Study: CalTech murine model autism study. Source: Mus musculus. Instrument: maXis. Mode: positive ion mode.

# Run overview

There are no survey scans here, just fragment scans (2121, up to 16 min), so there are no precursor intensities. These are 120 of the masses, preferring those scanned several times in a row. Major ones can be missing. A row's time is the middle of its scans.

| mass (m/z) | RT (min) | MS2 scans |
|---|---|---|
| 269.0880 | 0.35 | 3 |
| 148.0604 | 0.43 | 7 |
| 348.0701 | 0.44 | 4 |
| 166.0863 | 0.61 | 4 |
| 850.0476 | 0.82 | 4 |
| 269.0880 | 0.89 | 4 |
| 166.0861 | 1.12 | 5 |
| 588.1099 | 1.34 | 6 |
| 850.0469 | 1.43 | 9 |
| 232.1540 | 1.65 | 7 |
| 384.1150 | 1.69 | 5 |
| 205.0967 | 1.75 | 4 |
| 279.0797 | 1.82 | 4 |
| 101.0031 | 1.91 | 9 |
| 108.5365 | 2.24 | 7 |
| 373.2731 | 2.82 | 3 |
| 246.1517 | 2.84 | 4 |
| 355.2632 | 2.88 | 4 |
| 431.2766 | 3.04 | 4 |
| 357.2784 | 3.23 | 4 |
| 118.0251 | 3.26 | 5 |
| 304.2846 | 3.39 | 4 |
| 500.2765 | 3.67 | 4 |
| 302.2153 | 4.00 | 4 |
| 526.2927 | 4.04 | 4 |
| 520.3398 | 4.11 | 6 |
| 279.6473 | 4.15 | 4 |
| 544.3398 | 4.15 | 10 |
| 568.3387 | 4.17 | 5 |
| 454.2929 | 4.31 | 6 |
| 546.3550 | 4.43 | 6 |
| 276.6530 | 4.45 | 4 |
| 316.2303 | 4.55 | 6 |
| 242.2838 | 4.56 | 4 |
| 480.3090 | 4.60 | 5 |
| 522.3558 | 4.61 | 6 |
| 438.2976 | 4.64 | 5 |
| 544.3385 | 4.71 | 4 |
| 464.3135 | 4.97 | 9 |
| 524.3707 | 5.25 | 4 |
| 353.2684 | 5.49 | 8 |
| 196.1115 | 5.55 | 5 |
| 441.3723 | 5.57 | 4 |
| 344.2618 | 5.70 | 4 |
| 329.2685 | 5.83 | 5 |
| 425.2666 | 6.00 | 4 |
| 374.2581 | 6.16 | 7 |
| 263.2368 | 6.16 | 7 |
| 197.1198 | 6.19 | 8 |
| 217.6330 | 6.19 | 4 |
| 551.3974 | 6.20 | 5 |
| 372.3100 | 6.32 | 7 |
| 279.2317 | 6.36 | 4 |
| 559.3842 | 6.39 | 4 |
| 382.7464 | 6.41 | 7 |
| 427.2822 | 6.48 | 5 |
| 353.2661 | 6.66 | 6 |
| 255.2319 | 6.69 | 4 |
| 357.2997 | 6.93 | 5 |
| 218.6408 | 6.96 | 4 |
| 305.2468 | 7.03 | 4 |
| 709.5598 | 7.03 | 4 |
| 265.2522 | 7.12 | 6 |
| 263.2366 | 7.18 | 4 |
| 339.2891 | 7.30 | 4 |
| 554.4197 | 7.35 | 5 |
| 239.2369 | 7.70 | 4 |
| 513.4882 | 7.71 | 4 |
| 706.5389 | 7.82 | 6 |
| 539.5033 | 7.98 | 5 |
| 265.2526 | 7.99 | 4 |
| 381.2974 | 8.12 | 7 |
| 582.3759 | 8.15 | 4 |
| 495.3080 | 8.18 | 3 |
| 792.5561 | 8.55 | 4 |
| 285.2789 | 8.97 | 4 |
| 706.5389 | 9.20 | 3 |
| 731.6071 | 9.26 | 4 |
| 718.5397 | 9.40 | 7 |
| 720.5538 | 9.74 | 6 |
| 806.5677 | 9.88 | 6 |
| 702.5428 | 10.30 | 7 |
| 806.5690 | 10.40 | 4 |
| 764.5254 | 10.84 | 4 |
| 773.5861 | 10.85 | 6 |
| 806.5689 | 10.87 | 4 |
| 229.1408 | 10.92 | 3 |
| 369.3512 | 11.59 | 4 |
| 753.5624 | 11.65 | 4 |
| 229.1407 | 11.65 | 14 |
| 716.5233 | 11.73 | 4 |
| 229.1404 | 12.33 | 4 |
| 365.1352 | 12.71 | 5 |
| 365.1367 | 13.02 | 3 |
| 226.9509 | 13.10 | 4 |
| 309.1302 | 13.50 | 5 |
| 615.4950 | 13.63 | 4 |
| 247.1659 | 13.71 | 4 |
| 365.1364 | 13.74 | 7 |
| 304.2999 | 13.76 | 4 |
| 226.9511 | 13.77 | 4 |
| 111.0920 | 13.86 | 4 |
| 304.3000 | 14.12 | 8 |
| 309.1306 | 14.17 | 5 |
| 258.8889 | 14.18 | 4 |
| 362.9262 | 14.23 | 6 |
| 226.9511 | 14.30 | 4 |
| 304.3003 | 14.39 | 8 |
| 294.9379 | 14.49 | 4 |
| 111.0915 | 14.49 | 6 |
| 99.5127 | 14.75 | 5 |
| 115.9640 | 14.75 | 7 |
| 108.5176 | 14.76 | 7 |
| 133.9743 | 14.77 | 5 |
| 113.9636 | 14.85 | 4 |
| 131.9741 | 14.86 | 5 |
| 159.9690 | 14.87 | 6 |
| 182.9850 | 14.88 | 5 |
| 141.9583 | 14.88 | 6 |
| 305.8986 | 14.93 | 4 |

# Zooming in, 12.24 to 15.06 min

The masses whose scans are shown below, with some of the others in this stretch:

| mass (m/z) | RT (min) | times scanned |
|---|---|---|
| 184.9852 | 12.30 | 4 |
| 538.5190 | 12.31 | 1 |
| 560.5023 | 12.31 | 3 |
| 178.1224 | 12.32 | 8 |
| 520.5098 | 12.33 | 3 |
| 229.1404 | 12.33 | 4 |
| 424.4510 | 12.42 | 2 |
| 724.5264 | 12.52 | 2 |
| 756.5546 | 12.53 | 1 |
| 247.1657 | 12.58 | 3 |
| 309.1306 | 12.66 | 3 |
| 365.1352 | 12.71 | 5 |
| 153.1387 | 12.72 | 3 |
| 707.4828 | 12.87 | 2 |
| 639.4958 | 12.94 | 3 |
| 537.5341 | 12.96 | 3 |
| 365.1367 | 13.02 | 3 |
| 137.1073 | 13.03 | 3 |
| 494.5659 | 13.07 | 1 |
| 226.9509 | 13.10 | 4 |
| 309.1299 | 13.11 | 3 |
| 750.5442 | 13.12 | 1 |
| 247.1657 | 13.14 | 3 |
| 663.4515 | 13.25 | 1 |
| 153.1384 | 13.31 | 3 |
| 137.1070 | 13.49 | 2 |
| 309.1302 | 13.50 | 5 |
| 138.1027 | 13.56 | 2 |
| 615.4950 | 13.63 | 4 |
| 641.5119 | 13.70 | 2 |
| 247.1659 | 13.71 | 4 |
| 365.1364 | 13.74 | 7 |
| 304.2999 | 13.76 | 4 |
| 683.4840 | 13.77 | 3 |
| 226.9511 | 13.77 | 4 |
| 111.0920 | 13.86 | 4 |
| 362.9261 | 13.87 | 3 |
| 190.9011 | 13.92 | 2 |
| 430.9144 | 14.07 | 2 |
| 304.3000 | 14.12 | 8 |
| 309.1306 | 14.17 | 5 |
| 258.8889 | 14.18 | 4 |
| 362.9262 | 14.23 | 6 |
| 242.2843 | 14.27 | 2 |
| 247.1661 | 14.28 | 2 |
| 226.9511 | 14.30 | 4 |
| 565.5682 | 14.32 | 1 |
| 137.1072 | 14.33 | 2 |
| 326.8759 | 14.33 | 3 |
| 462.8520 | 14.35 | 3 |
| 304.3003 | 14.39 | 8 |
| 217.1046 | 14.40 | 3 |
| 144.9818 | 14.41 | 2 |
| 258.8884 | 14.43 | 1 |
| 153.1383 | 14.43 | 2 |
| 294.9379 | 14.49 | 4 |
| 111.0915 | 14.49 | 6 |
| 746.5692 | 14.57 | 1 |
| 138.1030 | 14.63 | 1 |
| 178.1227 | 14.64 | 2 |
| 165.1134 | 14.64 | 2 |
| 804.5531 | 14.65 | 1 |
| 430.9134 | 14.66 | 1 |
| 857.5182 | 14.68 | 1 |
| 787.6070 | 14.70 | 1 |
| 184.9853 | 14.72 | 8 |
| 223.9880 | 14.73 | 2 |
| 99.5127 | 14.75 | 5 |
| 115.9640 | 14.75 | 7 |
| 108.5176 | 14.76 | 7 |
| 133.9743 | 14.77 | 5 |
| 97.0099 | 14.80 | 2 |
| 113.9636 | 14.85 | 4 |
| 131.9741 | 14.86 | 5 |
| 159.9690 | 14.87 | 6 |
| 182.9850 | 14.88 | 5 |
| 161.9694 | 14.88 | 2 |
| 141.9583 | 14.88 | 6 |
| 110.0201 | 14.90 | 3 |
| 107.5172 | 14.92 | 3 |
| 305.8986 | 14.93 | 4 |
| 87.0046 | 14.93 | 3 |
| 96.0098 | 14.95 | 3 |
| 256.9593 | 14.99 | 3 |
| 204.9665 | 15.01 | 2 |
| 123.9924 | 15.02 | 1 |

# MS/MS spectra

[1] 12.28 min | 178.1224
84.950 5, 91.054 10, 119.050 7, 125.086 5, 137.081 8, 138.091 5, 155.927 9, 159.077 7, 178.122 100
Likely formula C11H15NO ([M+H]+, ion C11H16NO+).

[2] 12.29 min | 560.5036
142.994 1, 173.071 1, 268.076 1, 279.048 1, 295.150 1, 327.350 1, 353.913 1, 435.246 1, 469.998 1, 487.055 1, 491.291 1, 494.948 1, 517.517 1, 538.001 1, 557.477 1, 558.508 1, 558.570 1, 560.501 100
Ion formula C34H67NNaO3+; adduct and structure open. This ion alone may not settle the call.

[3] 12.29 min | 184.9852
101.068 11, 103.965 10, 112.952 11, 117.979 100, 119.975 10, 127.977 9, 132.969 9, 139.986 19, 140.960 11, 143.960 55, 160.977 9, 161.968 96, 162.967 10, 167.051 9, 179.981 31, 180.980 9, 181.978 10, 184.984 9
Likely inorganic or metal-containing ion. Estimated probability 0.80.

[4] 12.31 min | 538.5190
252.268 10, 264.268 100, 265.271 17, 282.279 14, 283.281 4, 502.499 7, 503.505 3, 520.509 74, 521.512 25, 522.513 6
[M+H]+ of Cer 18:1;O2/16:0, C34H67NO3 (rule-based lipid annotation). Double-bond positions are not determined.
Peaks:
520.509: C34H66NO2+ loss of H2O
502.499: C34H64NO+ loss of 2 H2O
282.279: C18H36NO+
264.268: C18H34N+
252.268: C17H34N+

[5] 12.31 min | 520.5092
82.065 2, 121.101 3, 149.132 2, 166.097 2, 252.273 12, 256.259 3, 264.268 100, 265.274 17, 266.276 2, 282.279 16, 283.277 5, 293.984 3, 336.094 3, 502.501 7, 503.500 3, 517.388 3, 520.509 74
Elutes with scan 4, and the two masses fit one molecule, C34H67NO3, as [M+H]+ there and [M+H-H2O]+ here. That would make the ion C34H66NO2+.
Peaks:
520.509: C34H66NO2+ precursor
502.501: C34H64NO+ loss of H2O
282.279: C18H36NO+
264.268: C18H34N+

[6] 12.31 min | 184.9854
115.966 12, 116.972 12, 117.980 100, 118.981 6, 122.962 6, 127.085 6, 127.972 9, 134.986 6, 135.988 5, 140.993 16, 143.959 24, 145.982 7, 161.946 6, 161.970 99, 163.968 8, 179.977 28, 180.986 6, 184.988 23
Likely inorganic or metal-containing ion. Estimated probability 0.80.

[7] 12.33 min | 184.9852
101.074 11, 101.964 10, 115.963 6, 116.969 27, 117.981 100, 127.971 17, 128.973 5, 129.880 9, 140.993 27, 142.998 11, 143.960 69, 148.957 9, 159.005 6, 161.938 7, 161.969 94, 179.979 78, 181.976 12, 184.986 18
Likely inorganic or metal-containing ion. Estimated probability 0.80.

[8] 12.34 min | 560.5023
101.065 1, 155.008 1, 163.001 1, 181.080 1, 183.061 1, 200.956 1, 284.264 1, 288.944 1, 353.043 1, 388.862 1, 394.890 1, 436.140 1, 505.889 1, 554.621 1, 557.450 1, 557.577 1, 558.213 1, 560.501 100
Comes out with scan 4, and the two masses fit one molecule, C34H67NO3, as [M+H]+ there and [M+Na]+ here. The ion is then C34H67NNaO3+.

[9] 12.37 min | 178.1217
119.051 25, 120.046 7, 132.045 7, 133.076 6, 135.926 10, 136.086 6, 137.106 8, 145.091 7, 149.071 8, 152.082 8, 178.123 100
Tentative composition C11H16NO+. A better scan would help confirm this.

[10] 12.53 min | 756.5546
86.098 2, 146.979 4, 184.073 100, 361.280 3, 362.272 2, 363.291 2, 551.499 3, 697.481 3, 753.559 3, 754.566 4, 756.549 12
Likely formula C42H78NO8P ([M+H]+, ion C42H79NO8P+). Estimated probability 0.95.
Peaks:
756.549: C42H79NO8P+ precursor
184.073: C5H15NO4P+

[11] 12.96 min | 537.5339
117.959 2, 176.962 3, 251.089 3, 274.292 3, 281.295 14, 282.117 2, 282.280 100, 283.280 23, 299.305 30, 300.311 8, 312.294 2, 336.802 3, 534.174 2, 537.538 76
Likely formula C34H68N2O2 ([M+H]+, ion C34H69N2O2+). Estimated probability 0.97. Likely class: Fatty Acyls.
Chance of each structure for C34H68N2O2 [M+H]+:
N-[2-(hexadecanoylamino)ethyl]hexadecanamide, CCCCCCCCCCCCCCCC(=O)NCCNC(=O)CCCCCCCCCCCCCCC (0.47)
not listed (0.53)
Peaks:
537.538: C34H69N2O2+ precursor
299.305: C18H39N2O+
282.280: C18H36NO+
281.295: C18H37N2+

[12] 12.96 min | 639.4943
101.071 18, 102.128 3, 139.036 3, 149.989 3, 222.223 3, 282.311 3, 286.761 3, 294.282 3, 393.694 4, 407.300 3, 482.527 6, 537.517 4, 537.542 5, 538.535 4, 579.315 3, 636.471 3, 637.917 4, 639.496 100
By mass alone: 102.128 C6H16N+, 101.071 C4H9N2O+.

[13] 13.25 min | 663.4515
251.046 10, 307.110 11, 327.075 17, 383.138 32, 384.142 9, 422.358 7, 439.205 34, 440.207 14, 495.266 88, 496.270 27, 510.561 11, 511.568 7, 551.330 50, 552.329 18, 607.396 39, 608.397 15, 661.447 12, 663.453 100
Formula C42H63O4P, ion [M+H]+. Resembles Tris(2,4-di-tert-butylphenyl)phosphate (CC(C)(C)c1ccc(OP(=O)(Oc2ccc(C(C)(C)C)cc2C(C)(C)C)Oc2ccc(C(C)(C)C)cc2C(C)(C)C)c(C(C)(C)C)c1) but not peak for peak; possibly an isomer.
Peaks:
663.453: C42H64O4P+ precursor
607.396: C38H56O4P+ loss of C4H8
551.330: C34H48O4P+ loss of C8H16
495.266: C30H40O4P+ loss of C12H24
439.205: C26H32O4P+
383.138: C22H24O4P+

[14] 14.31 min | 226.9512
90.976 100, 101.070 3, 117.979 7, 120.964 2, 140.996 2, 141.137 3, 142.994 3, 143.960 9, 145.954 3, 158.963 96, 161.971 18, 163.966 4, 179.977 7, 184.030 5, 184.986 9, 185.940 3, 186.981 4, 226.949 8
Likely salt cluster ion. Estimated probability 0.80.

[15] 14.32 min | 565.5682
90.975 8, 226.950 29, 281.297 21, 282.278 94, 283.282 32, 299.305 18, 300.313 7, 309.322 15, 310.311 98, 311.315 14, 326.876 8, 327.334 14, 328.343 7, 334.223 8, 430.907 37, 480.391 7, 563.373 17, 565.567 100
Tentative composition C36H73N2O2+. Estimated probability 0.58.
Chance of each structure for C36H72N2O2 [M+H]+:
N-[2-(hexadecanoylamino)ethyl]octadecanamide, CCCCCCCCCCCCCCCCCC(=O)NCCNC(=O)CCCCCCCCCCCCCCC (0.31)
N-[4-(hexadecanoylamino)butyl]hexadecanamide, CCCCCCCCCCCCCCCC(=O)NCCCCNC(=O)CCCCCCCCCCCCCCC (0.06)
not listed (0.63)
Peaks:
565.567: C36H73N2O2+ precursor
310.311: C20H40NO+
299.305: C18H39N2O+
282.278: C18H36NO+
281.297: C18H37N2+

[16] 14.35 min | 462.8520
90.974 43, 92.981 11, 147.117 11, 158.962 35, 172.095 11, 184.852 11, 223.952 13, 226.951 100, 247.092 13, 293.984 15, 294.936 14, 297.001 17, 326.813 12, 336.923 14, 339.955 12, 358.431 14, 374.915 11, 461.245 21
Likely inorganic or metal-containing ion. A better scan would help confirm this. Estimated probability 0.60.

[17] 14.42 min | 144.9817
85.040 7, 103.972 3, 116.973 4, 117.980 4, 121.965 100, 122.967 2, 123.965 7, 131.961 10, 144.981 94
Likely inorganic or metal-containing ion. Estimated probability 0.80.

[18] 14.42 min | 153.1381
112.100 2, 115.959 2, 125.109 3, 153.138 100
Tentative composition C9H17N2+. A better scan would help confirm this.

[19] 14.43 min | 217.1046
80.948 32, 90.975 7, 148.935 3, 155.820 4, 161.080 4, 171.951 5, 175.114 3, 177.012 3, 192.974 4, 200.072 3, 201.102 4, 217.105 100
Likely inorganic or metal-containing ion. A better scan would help confirm this. Estimated probability 0.74.

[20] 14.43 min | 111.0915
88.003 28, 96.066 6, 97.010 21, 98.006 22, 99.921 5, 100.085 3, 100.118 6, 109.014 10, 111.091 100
Tentative composition C6H11N2+.

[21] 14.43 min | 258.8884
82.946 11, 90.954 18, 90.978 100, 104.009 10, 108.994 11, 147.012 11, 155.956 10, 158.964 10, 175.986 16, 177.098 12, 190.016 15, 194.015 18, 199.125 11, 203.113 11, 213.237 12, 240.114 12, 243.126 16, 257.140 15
Probably not a sample metabolite as such: salt cluster ion, CH5O4Cl2Na3K+. A better scan would help confirm this. Estimated probability 0.94.

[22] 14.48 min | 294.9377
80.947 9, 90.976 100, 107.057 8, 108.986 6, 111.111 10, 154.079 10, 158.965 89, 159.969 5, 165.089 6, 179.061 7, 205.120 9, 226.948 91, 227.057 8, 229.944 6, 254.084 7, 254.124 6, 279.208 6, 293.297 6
Likely salt cluster ion. Estimated probability 0.97.

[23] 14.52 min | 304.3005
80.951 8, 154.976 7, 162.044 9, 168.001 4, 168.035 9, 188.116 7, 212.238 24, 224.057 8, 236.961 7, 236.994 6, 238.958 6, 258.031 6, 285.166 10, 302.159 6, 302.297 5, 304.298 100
[M]+ of C21H38N; a weak lead is Benzododecinium, CCCCCCCCCCCC[N+](C)(C)Cc1ccccc1 or something close to it.

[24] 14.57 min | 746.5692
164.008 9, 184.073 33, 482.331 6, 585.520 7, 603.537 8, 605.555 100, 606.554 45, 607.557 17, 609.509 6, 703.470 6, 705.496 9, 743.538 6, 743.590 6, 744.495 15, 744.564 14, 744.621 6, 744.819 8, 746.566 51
Ion formula C41H81NO8P+; adduct and structure open. Estimated probability 1.00. Likely class: Glycerophospholipids.
Peaks:
746.566: C41H81NO8P+ precursor
606.554: C35H77NO4P+ loss of C6H4O4
605.555: C39H73O4+ loss of C2H8NO4P
603.537: C39H71O4+
184.073: C5H15NO4P+

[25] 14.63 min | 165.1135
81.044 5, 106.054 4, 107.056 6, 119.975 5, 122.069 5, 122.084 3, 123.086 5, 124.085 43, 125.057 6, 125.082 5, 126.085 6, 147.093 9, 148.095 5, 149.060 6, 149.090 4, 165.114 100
Ion formula C8H13N4+; adduct and structure open.

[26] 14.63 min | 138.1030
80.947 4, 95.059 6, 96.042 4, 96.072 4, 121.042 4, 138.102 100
Tentative composition C7H12N3+.

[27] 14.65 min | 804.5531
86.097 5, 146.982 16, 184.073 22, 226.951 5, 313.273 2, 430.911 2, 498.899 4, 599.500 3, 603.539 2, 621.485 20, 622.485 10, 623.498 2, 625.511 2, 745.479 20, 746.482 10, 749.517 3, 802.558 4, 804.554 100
Ion formula C44H80NNaO8P+; adduct and structure open. Estimated probability 0.98. Likely class: Glycerophospholipids.
Peaks:
804.554: C44H80NNaO8P+ precursor
749.517: C43H74O8P+
746.482: C41H72NaO8P+•
745.479: C41H71NaO8P+ loss of C3H9N
313.273: C19H37O3+
146.982: C2H5NaO4P+
86.097: C5H12N+

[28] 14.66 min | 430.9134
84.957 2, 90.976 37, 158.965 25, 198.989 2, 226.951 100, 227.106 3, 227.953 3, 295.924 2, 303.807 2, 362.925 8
Likely salt cluster ion. Estimated probability 0.80.

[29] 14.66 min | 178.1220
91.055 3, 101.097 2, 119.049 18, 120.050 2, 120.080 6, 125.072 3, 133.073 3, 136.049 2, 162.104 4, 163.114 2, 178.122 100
Likely formula C11H15NO ([M+H]+, ion C11H16NO+). Estimated probability 0.95.
Peaks:
178.122: C11H16NO+ precursor
162.104: C11H14O+•
120.080: C8H10N+ loss of C3H6O
119.049: C8H7O+ loss of C3H9N
101.097: C6H13O+ loss of C5H3N
91.055: C7H7+ loss of C4H9NO

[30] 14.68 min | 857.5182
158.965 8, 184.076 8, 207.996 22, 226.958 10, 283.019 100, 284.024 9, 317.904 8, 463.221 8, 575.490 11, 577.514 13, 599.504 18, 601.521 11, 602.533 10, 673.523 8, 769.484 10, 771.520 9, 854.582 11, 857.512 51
Tentative composition C43H79NaO13P+. Estimated probability 0.50.

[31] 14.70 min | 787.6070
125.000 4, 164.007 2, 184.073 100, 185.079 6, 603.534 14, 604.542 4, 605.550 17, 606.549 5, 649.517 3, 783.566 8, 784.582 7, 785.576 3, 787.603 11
Tentative composition C44H85NO8P+. The selected precursor is its M+1 isotope peak. Estimated probability 0.83.

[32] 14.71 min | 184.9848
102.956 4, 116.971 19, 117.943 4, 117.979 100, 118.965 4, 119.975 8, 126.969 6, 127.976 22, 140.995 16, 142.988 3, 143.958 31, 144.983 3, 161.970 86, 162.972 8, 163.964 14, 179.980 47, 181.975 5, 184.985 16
Likely inorganic or metal-containing ion. Estimated probability 0.80.

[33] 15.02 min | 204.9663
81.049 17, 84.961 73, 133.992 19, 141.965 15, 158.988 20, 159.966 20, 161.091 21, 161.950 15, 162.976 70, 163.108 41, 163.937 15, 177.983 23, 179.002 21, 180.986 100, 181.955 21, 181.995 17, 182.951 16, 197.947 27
Not annotated.

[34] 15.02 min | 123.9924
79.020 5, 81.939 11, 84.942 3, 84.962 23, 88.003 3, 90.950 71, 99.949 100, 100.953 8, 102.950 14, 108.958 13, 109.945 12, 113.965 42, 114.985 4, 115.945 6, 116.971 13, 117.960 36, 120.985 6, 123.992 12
Likely inorganic or metal-containing ion. Estimated probability 0.80.

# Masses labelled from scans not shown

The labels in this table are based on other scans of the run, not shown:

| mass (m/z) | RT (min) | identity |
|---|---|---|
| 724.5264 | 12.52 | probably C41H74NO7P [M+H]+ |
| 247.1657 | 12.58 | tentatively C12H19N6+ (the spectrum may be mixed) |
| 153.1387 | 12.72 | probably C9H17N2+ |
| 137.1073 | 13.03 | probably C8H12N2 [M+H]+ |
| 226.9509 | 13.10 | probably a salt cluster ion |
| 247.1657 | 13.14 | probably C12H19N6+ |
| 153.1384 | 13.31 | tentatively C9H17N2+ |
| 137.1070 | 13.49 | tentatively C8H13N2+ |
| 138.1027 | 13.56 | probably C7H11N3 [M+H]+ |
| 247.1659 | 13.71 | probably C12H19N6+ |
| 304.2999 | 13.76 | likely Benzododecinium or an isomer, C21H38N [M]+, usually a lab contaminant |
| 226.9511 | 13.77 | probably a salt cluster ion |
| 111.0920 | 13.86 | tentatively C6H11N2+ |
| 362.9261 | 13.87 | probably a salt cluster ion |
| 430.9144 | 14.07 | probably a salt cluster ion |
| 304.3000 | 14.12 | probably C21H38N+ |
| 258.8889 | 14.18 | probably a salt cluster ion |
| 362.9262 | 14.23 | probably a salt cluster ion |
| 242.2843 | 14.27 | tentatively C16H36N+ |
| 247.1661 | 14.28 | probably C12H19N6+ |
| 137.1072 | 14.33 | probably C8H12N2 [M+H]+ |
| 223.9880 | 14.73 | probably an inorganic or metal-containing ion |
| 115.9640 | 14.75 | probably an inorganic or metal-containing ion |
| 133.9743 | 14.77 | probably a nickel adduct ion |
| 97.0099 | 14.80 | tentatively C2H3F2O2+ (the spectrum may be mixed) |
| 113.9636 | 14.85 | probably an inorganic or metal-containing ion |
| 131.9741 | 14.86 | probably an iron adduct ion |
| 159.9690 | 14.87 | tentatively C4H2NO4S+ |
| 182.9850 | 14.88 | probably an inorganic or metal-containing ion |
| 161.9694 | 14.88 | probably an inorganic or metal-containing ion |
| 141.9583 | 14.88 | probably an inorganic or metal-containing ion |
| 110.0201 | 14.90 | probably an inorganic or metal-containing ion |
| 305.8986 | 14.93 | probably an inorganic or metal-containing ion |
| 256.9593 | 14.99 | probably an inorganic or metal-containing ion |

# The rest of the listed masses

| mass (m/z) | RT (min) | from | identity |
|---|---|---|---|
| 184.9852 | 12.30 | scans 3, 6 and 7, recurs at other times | probably an inorganic or metal-containing ion (perhaps background, or a peak's tail) |
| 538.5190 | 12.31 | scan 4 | Cer 18:1;O2/16:0, C34H67NO3 [M+H]+ |
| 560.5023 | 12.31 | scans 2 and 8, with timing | probably [M+Na]+ of the molecule that gives 538.5190 (Cer 18:1;O2/16:0) |
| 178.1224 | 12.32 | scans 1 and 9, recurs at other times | probably C11H15NO [M+H]+ (perhaps background, or a peak's tail) |
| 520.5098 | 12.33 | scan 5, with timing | probably [M+H-H2O]+ of the molecule that gives 538.5190 (Cer 18:1;O2/16:0) |
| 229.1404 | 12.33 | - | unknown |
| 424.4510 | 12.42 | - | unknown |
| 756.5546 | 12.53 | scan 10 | probably C42H78NO8P [M+H]+ |
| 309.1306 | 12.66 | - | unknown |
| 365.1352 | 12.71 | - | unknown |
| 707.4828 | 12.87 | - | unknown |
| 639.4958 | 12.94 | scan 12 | unknown |
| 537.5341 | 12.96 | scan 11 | probably C34H68N2O2 [M+H]+ |
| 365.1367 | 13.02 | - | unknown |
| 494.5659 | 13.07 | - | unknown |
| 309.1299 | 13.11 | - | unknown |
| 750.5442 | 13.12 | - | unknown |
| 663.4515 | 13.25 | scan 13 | tentatively Tris(2,4-di-tert-butylphenyl)phosphate or an isomer, C42H63O4P [M+H]+, usually a lab contaminant |
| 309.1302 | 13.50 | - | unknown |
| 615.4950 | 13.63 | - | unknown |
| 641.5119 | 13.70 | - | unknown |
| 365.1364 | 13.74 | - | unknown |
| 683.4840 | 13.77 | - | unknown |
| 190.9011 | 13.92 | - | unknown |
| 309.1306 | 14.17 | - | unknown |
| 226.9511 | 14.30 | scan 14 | probably a salt cluster ion |
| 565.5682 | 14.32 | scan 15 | tentatively C36H73N2O2+ |
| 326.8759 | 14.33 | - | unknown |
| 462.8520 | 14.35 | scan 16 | probably an inorganic or metal-containing ion |
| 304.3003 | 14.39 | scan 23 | tentatively Benzododecinium or an isomer, C21H38N [M]+, usually a lab contaminant |
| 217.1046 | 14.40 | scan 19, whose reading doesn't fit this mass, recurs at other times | unknown (perhaps background, or a peak's tail) |
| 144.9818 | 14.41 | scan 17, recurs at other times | probably an inorganic or metal-containing ion (perhaps background, or a peak's tail) |
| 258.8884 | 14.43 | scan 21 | probably a salt cluster ion |
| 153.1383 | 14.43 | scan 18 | tentatively C9H17N2+ |
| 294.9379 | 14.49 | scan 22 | probably a salt cluster ion |
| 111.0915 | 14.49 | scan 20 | tentatively C6H11N2+ |
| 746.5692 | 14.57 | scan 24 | C41H81NO8P+ |
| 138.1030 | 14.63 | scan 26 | tentatively C7H12N3+ |
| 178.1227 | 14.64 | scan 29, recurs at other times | probably C11H15NO [M+H]+ (perhaps background, or a peak's tail) |
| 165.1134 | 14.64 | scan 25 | probably C8H13N4+ |
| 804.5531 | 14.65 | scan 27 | C44H80NNaO8P+ |
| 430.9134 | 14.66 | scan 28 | probably a salt cluster ion |
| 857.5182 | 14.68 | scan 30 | tentatively C43H79NaO13P+ |
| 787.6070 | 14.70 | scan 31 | perhaps an isotope peak of C44H85NO8P+ |
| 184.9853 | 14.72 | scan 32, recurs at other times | probably an inorganic or metal-containing ion (perhaps background, or a peak's tail) |
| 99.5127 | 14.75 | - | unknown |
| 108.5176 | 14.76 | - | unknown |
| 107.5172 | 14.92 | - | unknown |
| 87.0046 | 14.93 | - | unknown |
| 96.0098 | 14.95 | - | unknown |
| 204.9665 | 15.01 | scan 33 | unknown |
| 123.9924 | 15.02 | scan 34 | probably an inorganic or metal-containing ion |

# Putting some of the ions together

- At 12.31 min, 3 masses probably come from one molecule, Cer 18:1;O2/16:0 (C34H67NO3): 538.5190 [M+H]+, 560.5023 [M+Na]+ and 520.5098 [M+H-H2O]+.